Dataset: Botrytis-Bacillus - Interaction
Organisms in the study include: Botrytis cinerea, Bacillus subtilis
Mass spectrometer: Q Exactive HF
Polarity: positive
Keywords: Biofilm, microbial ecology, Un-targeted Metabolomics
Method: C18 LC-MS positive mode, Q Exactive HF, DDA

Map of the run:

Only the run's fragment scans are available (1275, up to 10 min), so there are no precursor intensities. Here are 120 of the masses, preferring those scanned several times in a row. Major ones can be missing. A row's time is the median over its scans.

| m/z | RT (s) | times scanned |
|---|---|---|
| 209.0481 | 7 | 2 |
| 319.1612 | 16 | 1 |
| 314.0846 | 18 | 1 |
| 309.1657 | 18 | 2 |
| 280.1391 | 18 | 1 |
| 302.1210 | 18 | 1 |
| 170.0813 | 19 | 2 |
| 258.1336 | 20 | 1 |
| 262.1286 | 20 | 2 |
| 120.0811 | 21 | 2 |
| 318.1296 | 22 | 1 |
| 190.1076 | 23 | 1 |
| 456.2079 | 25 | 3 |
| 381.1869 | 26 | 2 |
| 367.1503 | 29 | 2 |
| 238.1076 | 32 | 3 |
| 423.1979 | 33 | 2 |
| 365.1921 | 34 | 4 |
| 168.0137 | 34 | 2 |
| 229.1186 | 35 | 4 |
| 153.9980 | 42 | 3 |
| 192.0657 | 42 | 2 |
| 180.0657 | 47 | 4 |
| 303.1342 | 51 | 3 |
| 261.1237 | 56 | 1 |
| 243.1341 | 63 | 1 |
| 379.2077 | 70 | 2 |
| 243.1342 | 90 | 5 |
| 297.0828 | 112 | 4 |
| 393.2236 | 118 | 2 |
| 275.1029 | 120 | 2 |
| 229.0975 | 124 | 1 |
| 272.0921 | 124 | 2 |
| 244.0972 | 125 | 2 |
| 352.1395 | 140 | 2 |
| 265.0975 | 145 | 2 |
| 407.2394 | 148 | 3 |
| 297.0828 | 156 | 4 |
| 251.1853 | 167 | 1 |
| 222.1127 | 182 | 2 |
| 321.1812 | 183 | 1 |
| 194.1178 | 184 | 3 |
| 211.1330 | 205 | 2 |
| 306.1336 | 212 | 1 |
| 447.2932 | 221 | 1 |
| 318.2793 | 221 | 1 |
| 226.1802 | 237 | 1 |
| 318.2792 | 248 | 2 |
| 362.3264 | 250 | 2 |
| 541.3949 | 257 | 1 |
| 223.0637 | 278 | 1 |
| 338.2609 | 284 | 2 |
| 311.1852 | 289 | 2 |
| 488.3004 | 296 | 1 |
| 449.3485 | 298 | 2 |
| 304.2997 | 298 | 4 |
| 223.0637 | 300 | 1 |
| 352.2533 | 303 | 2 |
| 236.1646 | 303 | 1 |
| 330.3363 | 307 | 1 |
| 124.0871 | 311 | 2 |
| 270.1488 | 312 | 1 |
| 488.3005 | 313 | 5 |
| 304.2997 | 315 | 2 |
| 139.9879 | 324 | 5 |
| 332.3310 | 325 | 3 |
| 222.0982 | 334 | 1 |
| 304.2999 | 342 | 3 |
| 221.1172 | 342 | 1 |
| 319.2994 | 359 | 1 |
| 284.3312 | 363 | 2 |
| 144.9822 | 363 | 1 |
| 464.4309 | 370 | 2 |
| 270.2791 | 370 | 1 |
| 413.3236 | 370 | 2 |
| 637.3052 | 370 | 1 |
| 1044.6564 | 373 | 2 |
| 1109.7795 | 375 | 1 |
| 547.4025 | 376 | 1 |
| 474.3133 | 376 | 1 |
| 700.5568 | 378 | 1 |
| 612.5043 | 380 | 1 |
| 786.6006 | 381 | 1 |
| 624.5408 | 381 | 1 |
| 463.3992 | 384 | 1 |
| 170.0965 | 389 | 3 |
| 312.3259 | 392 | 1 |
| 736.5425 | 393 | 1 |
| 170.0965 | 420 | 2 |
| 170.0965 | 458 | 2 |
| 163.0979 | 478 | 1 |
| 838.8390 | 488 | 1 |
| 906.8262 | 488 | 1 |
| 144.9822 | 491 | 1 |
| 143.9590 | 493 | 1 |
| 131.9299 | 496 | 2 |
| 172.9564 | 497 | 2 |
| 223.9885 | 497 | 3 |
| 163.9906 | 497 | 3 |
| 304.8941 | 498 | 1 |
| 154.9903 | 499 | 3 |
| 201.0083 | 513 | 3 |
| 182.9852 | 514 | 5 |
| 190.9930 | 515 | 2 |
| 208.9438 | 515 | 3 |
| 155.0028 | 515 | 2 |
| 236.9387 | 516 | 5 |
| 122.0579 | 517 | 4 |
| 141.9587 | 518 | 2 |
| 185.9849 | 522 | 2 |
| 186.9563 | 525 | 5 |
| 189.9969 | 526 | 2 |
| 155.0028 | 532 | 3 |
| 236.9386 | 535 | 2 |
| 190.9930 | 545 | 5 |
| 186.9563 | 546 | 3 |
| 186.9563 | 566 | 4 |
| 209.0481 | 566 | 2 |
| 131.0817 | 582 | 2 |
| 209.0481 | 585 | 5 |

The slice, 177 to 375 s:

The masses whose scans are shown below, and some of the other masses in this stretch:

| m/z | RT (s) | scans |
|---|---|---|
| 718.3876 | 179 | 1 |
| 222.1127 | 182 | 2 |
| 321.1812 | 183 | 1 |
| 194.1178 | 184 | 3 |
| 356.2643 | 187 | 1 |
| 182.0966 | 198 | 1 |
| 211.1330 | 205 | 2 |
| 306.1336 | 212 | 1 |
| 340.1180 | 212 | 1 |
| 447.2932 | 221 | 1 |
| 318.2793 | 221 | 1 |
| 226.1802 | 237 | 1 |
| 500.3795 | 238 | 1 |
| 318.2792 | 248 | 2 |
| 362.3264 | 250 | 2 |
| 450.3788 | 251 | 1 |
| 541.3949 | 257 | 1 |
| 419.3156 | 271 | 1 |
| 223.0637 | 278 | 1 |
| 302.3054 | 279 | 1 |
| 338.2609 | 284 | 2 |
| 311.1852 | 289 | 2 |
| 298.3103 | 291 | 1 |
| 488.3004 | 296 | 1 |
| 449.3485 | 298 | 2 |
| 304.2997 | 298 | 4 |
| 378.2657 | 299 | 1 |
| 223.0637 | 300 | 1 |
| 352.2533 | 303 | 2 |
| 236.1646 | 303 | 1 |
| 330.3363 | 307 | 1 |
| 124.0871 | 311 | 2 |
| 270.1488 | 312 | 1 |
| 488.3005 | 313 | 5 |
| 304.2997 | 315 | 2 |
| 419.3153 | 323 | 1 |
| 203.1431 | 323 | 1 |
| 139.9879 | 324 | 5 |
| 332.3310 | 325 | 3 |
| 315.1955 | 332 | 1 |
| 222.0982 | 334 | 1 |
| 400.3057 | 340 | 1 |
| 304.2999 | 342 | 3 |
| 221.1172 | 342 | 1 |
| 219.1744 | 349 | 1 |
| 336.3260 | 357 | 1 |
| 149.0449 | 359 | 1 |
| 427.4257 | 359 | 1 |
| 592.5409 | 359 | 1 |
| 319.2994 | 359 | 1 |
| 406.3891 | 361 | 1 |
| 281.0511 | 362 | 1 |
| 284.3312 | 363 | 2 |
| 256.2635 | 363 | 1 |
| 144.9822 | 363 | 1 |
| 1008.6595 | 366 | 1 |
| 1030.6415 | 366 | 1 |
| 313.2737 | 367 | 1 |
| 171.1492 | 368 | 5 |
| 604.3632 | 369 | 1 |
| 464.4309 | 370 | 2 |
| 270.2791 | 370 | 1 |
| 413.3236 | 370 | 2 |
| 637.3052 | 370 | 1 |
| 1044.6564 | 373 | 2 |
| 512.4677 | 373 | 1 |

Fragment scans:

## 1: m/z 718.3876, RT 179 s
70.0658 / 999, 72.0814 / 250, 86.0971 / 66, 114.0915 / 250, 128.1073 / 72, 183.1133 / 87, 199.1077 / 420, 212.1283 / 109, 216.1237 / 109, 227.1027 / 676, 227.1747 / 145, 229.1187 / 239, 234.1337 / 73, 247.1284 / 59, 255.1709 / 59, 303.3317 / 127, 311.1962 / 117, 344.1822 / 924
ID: Fragments with one fitting formula: 128.1073 C7H14NO+, 114.0915 C6H12NO+, 86.0971 C5H12N+, 72.0814 C4H10N+, 70.0658 C4H8N+. Often a marker: 70.0658 (proline immonium); isomers are possible.

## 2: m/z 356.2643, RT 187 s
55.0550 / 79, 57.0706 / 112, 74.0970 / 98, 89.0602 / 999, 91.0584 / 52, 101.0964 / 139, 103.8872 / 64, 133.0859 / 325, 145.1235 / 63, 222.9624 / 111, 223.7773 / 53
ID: Tentatively CCCCOCCOCCOCCOCCOCCOCCO (C16H34O7, [M+NH4]+).
Assigned peaks: 55.0550 C4H7+; 57.0706 C4H9+; 89.0602 C4H9O2+; 101.0964 C6H13O+; 133.0859 C6H13O3+; 145.1235 C8H17O2+
Possible structures for C16H34O7 [M+NH4]+ (probability): CCCCOCCOCCOCCOCCOCCOCCO (65%); something else (35%)

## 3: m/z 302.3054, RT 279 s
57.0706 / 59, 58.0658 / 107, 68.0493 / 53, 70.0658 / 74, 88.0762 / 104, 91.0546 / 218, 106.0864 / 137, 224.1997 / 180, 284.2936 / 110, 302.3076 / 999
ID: Ion formula C18H40NO2+; adduct and structure open.
Assigned peaks: 57.0706 C4H9+; 302.3076 precursor

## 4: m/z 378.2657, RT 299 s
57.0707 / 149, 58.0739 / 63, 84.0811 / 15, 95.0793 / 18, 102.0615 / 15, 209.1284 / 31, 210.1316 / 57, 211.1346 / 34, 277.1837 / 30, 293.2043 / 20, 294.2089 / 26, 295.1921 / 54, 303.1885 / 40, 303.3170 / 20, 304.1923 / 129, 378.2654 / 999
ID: Tentative composition C22H36NO4+. A better scan would help confirm this.
Assigned peaks: 57.0707 C4H9+; 84.0811 C5H10N+; 277.1837 C20H23N+•; 295.1921 C17H27O4+; 304.1923 C18H26NO3+; 378.2654 precursor

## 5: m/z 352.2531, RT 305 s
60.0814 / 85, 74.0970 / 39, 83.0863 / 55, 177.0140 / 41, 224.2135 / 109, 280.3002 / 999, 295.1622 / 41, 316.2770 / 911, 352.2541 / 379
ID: Neutral losses: HCl to 316.2770. Fragments with one fitting formula: 83.0863 C6H11+, 60.0814 C3H10N+.

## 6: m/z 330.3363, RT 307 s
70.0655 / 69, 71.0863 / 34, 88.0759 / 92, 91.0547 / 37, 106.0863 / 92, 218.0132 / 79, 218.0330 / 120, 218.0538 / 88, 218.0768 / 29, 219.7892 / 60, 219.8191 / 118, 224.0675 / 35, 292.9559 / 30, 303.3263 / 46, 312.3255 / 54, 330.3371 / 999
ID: Ion formula C20H44NO2+; adduct and structure open. A better scan would help confirm this.

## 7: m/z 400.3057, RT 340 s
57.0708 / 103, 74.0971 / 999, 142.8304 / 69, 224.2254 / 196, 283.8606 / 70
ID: Tentative composition C22H42NO5+.
Assigned peaks: 57.0708 C4H9+; 74.0971 C4H12N+

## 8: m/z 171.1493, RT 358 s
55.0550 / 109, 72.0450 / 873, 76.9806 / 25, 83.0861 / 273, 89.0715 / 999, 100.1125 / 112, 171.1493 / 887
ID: Ion C9H19N2O+, likely [M+H]+ of C9H18N2O; structure open.
Assigned peaks: 55.0550 C4H7+; 72.0450 C3H6NO+; 83.0861 C6H11+; 89.0715 C3H9N2O+; 100.1125 C6H14N+; 171.1493 precursor
Possible structures for C9H18N2O [M+H]+ (probability): 3-Cyclohexyl-1,1-dimethylurea, CN(C)C(=O)NC1CCCCC1 (28%); something else (72%)

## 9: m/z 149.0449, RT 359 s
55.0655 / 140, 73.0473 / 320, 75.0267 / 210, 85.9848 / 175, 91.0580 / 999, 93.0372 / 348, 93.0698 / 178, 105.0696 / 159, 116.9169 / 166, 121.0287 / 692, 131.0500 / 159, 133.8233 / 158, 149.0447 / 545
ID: Not annotated.

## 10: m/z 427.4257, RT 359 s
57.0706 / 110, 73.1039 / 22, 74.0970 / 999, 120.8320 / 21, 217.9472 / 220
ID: Ranked ion formulas (unconfirmed): C26H55N2O2+, score 0.64. Top candidate: [M+H]+ of C26H54N2O2. If C26H55N2O2+: peaks explained: 74.0970 C4H12N+, 57.0706 C4H9+.

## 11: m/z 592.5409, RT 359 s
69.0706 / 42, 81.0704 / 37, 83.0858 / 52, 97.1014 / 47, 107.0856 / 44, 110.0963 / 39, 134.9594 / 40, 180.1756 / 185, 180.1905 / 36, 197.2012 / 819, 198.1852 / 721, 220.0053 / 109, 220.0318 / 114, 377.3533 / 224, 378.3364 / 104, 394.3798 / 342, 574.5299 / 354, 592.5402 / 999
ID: Tentatively 1,14,27-triazacyclononatriacontane-2,15,28-trione, O=C1CCCCCCCCCCCNC(=O)CCCCCCCCCCCNC(=O)CCCCCCCCCCCN1 (C36H69N3O3, [M+H]+).
Assigned peaks: 69.0706 C5H9+; 81.0704 C6H9+; 83.0858 C6H11+; 97.1014 C7H13+; 107.0856 C8H11+; 110.0963 C7H12N+; 180.1756 C12H22N+; 197.2012 C12H25N2+; 198.1852 C12H24NO+; 377.3533 C24H45N2O+; 378.3364 C24H44NO2+; 394.3798 C24H48N3O+; 574.5299 C36H68N3O2+; 592.5402 precursor
Possible structures for C36H69N3O3 [M+H]+ (probability): 1,14,27-triazacyclononatriacontane-2,15,28-trione, O=C1CCCCCCCCCCCNC(=O)CCCCCCCCCCCNC(=O)CCCCCCCCCCCN1 (54%); something else (46%)

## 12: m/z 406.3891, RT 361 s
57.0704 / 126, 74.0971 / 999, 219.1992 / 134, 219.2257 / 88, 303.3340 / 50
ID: Tentative composition C23H52NO4+. A better scan would help confirm this.
Assigned peaks: 57.0704 C4H9+; 74.0971 C4H12N+

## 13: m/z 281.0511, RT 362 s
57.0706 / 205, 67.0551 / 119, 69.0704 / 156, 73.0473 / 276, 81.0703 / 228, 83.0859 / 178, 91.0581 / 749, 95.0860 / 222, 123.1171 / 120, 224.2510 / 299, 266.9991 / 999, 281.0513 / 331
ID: Reads as siloxane background ion. A better scan would help confirm this.

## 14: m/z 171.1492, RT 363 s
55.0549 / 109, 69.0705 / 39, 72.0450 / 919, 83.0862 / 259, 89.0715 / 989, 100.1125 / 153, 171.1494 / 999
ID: Ion C9H19N2O+, likely [M+H]+ of C9H18N2O; structure open.
Assigned peaks: 55.0549 C4H7+; 72.0450 C3H6NO+; 83.0862 C6H11+; 89.0715 C3H9N2O+; 100.1125 C6H14N+; 171.1494 precursor
Possible structures for C9H18N2O [M+H]+ (probability): 3-Cyclohexyl-1,1-dimethylurea, CN(C)C(=O)NC1CCCCC1 (28%); something else (72%)

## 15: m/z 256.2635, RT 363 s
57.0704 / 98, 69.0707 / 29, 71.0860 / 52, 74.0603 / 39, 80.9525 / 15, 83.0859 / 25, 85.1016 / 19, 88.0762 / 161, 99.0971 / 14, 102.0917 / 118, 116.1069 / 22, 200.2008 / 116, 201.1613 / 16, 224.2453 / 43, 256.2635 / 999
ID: Likely Palmitamide, CCCCCCCCCCCCCCCC(N)=O or a close isomer (C16H33NO, [M+H]+).
Assigned peaks: 57.0704 C4H9+; 69.0707 C5H9+; 71.0860 C5H11+; 74.0603 C3H8NO+; 83.0859 C6H11+; 85.1016 C6H13+; 88.0762 C4H10NO+; 102.0917 C5H12NO+; 116.1069 C6H14NO+; 200.2008 C12H26NO+; 256.2635 precursor

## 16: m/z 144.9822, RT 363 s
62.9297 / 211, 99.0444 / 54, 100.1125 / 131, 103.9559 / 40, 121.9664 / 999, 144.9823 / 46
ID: Reads as inorganic or metal-containing ion.

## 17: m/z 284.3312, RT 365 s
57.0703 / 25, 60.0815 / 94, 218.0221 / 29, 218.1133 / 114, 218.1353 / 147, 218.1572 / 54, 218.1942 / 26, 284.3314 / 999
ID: Ion formula C19H42N+; adduct and structure open.

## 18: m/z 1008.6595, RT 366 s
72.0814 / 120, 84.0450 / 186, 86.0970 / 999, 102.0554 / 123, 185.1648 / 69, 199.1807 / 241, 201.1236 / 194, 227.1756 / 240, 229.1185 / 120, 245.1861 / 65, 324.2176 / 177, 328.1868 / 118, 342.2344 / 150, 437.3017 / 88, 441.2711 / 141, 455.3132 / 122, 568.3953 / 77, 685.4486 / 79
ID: Ion C51H90N7O13+, likely [M+H]+ of C51H89N7O13; structure open. Class: Peptidomimetics.
Assigned peaks: 72.0814 C4H10N+; 84.0450 C4H6NO+; 86.0970 C5H12N+; 102.0554 C4H8NO2+; 185.1648 C10H21N2O+; 199.1807 C11H23N2O+; 201.1236 C9H17N2O3+; 227.1756 C12H23N2O2+; 229.1185 C10H17N2O4+; 245.1861 C12H25N2O3+; 324.2176 C18H30NO4+; 328.1868 C15H26N3O5+; 342.2344 C12H32N5O6+; 437.3017 C24H41N2O5+

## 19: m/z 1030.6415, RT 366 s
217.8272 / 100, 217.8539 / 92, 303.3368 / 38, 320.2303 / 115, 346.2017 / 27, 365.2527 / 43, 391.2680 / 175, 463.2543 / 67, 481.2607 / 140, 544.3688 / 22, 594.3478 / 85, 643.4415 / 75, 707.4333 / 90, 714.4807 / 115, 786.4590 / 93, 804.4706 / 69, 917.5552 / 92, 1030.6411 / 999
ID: Elutes with scan 18, and the two masses fit one molecule, C51H89N7O13, as [M+H]+ there and [M+Na]+ here. The ion is then C51H89N7NaO13+.
Assigned peaks: 320.2303 C13H30N5O4+; 786.4590 C34H65N7NaO12+; 1030.6411 precursor
Possible structures for C51H89N7O13 [M+Na]+ (probability): Surfactin A, CC(C)CCCCCCCC1CC(=O)NC(CCC(=O)O)C(=O)NC(CC(C)C)C(=O)NC(CC(C)C)C(=O)NC(C(C)C)C(=O)NC(CC(=O)O)C(=O)NC(CC(C)C)C(=O)NC(CC(C)C)C(=O)O1 (17%); CCC(C)C1NC(=O)C(CC(C)C)NC(=O)C(CC(=O)O)NC(=O)C(C(C)C)NC(=O)C(CC(C)C)NC(=O)C(CC(C)C)NC(=O)C(CCC(=O)O)NC(=O)CC(CCCCCCCC(C)C)OC1=O (8%); CCC(C)CCCCCCC1CC(=O)NC(CCC(=O)O)C(=O)NC(CC(C)C)C(=O)NC(CC(C)C)C(=O)NC(C(C)C)C(=O)NC(CC(=O)O)C(=O)NC(CC(C)C)C(=O)NC(CC(C)C)C(=O)O1 (8%); CCC(C)CCCCCCC1CC(=O)NC(CCC(=O)O)C(=O)NC(CC(C)C)C(=O)NC(CC(C)C)C(=O)NC(C(C)C)C(=O)NC(CC(=O)O)C(=O)NC(CC(C)C)C(=O)NC(C(C)CC)C(=O)O1 (6%); Gageostatin C, CCC(C)CC(C)CCCC=CC(=O)NC(CCC(=O)O)C(=O)NC(CC(C)C)C(=O)NC(CC(C)C)C(=O)NC(C(=O)NC(CC(=O)O)C(=O)NC(CC(C)C)C(=O)NC(CC(C)C)C(=O)O)C(C)C (3%); something else (58%)

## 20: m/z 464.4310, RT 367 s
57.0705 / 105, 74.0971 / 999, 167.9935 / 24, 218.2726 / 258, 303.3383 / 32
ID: Fragments with one fitting formula: 74.0971 C4H12N+, 57.0705 C4H9+.

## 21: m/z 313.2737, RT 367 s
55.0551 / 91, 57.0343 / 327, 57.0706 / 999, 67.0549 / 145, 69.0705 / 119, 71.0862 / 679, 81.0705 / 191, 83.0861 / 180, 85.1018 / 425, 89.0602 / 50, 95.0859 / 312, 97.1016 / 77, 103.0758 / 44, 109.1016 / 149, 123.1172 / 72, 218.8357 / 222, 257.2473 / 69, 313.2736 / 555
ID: Probably MG 16:0, C19H38O4, as [M+H-H2O]+.
Assigned peaks: 55.0551 C4H7+; 57.0343 C3H5O+; 57.0706 C4H9+; 67.0549 C5H7+; 69.0705 C5H9+; 71.0862 C5H11+; 81.0705 C6H9+; 83.0861 C6H11+; 85.1018 C6H13+; 95.0859 C7H11+; 97.1016 C7H13+; 103.0758 C5H11O2+; 109.1016 C8H13+; 123.1172 C9H15+; 257.2473 C16H33O2+; 313.2736 precursor

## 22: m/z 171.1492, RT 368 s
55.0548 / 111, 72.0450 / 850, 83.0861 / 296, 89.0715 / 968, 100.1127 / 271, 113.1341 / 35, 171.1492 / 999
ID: Ion C9H19N2O+, likely [M+H]+ of C9H18N2O; structure open.
Assigned peaks: 55.0548 C4H7+; 72.0450 C3H6NO+; 83.0861 C6H11+; 89.0715 C3H9N2O+; 100.1127 C6H14N+; 171.1492 precursor
Possible structures for C9H18N2O [M+H]+ (probability): 3-Cyclohexyl-1,1-dimethylurea, CN(C)C(=O)NC1CCCCC1 (28%); something else (72%)

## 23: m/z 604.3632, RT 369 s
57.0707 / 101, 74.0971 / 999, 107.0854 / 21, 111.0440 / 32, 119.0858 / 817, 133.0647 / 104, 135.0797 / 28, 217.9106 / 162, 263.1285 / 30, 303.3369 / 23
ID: Ranked ion formulas (unconfirmed): C37H50NO6+, score 0.71. If C37H50NO6+: fragments: 133.0647 C9H9O+, 119.0858 C9H11+, 74.0971 C4H12N+, 57.0707 C4H9+.

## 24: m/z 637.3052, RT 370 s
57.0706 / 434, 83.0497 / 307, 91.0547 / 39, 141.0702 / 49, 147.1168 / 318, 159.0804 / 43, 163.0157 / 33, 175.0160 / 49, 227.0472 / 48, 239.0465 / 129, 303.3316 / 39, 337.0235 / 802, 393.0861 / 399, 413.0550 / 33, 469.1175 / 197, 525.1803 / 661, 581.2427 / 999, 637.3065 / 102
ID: Tentative composition C33H51O8P2+.
Assigned peaks: 57.0706 C4H9+; 83.0497 C5H7O+; 141.0702 C11H9+; 147.1168 C11H15+; 159.0804 C11H11O+; 175.0160 C6H8O4P+; 227.0472 C10H12O4P+; 239.0465 C11H12O4P+; 337.0235 C11H15O8P2+; 393.0861 C15H23O8P2+; 469.1175 C21H27O8P2+; 525.1803 C25H35O8P2+; 581.2427 C29H43O8P2+; 637.3065 precursor
Possible structures for C33H50O8P2 [M+H]+ (probability): CC(C)(C)c1ccc(OP2(=O)OCC3(CO2)COP(=O)(Oc2ccc(C(C)(C)C)cc2C(C)(C)C)OC3)c(C(C)(C)C)c1 (49%); something else (51%)

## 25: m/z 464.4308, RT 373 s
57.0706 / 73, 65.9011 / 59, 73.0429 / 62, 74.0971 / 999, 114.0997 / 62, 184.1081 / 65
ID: Fragments with one fitting formula: 74.0971 C4H12N+, 57.0706 C4H9+.

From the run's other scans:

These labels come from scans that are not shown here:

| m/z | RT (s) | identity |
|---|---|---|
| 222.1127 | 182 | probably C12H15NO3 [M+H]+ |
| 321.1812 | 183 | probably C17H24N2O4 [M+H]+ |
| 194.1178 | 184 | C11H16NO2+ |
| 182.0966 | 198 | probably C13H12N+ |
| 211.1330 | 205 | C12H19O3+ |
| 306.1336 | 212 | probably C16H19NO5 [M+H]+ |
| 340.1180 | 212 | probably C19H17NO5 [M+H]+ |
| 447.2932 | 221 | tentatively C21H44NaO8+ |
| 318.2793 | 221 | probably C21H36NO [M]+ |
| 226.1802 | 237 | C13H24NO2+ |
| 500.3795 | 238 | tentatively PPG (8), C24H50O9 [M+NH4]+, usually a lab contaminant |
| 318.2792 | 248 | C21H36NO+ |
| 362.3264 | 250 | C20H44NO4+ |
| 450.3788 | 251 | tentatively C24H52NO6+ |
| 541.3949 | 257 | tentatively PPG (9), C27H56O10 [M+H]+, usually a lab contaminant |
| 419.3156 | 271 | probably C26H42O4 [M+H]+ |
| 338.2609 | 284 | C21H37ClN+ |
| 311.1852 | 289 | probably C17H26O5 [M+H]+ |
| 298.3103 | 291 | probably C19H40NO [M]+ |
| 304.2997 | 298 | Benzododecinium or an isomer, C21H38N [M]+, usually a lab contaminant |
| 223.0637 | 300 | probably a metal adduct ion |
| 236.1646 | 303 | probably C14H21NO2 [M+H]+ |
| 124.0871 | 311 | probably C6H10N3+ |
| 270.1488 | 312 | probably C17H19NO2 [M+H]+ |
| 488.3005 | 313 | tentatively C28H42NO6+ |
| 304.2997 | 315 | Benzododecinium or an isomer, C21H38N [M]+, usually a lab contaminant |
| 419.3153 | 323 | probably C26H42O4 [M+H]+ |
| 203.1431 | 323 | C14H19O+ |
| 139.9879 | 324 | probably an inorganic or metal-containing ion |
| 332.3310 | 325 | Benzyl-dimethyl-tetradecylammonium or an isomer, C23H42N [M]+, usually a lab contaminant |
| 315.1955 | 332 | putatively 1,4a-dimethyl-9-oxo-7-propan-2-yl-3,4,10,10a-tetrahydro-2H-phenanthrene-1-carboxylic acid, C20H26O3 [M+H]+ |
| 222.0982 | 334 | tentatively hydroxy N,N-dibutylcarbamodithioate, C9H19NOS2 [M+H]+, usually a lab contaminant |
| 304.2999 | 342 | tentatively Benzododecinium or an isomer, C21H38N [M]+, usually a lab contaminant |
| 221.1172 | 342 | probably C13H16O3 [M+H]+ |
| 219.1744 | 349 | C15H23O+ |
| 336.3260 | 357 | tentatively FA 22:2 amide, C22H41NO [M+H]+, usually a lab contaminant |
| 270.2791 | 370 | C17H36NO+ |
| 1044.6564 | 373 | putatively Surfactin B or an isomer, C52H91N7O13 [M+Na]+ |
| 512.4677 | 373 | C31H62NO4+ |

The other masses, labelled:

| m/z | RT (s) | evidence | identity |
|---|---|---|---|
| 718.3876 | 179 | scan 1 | unknown |
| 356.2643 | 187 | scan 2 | tentatively CCCCOCCOCCOCCOCCOCCOCCO, C16H34O7 [M+NH4]+, usually a lab contaminant |
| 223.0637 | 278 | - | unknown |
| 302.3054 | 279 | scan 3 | C18H40NO2+ |
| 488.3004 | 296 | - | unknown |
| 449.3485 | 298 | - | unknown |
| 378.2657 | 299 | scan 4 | tentatively C22H36NO4+ |
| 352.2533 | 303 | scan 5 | unknown |
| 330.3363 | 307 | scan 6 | probably C20H44NO2+ |
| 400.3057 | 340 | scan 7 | tentatively C22H42NO5+ |
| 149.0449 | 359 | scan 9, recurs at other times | unknown (perhaps background, or a peak's tail) |
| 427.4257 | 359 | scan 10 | unknown |
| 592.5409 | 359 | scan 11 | tentatively 1,14,27-triazacyclononatriacontane-2,15,28-trione, C36H69N3O3 [M+H]+, usually a lab contaminant |
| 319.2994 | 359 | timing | probably [M+H-NH3]+ of the molecule that gives 336.3260 (tentatively FA 22:2 amide), usually a lab contaminant |
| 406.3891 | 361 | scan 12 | tentatively C23H52NO4+ |
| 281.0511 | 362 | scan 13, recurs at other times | probably a siloxane background ion (perhaps background, or a peak's tail) |
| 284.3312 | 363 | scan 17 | probably C19H42N+ |
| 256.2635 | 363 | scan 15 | likely Palmitamide or an isomer, C16H33NO [M+H]+, usually a lab contaminant |
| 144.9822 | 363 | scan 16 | probably an inorganic or metal-containing ion |
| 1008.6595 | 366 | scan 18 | probably C51H89N7O13 [M+H]+ |
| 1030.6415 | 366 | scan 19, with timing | probably [M+Na]+ of the molecule that gives 1008.6595 (C51H89N7O13) |
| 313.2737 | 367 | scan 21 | likely MG 16:0, C19H38O4 [M+H-H2O]+ |
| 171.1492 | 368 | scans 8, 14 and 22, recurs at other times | probably C9H18N2O [M+H]+ (perhaps background, or a peak's tail) |
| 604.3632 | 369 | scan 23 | unknown |
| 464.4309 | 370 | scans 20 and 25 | unknown |
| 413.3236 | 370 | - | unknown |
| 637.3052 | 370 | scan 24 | tentatively C33H51O8P2+ |

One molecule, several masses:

- At 357 s, 2 masses probably come from one molecule, tentatively FA 22:2 amide (C22H41NO), usually a lab contaminant: 336.3260 [M+H]+ and 319.2994 [M+H-NH3]+.
- At 366 s, 2 masses probably come from one molecule, C51H89N7O13: 1008.6595 [M+H]+ and 1030.6415 [M+Na]+.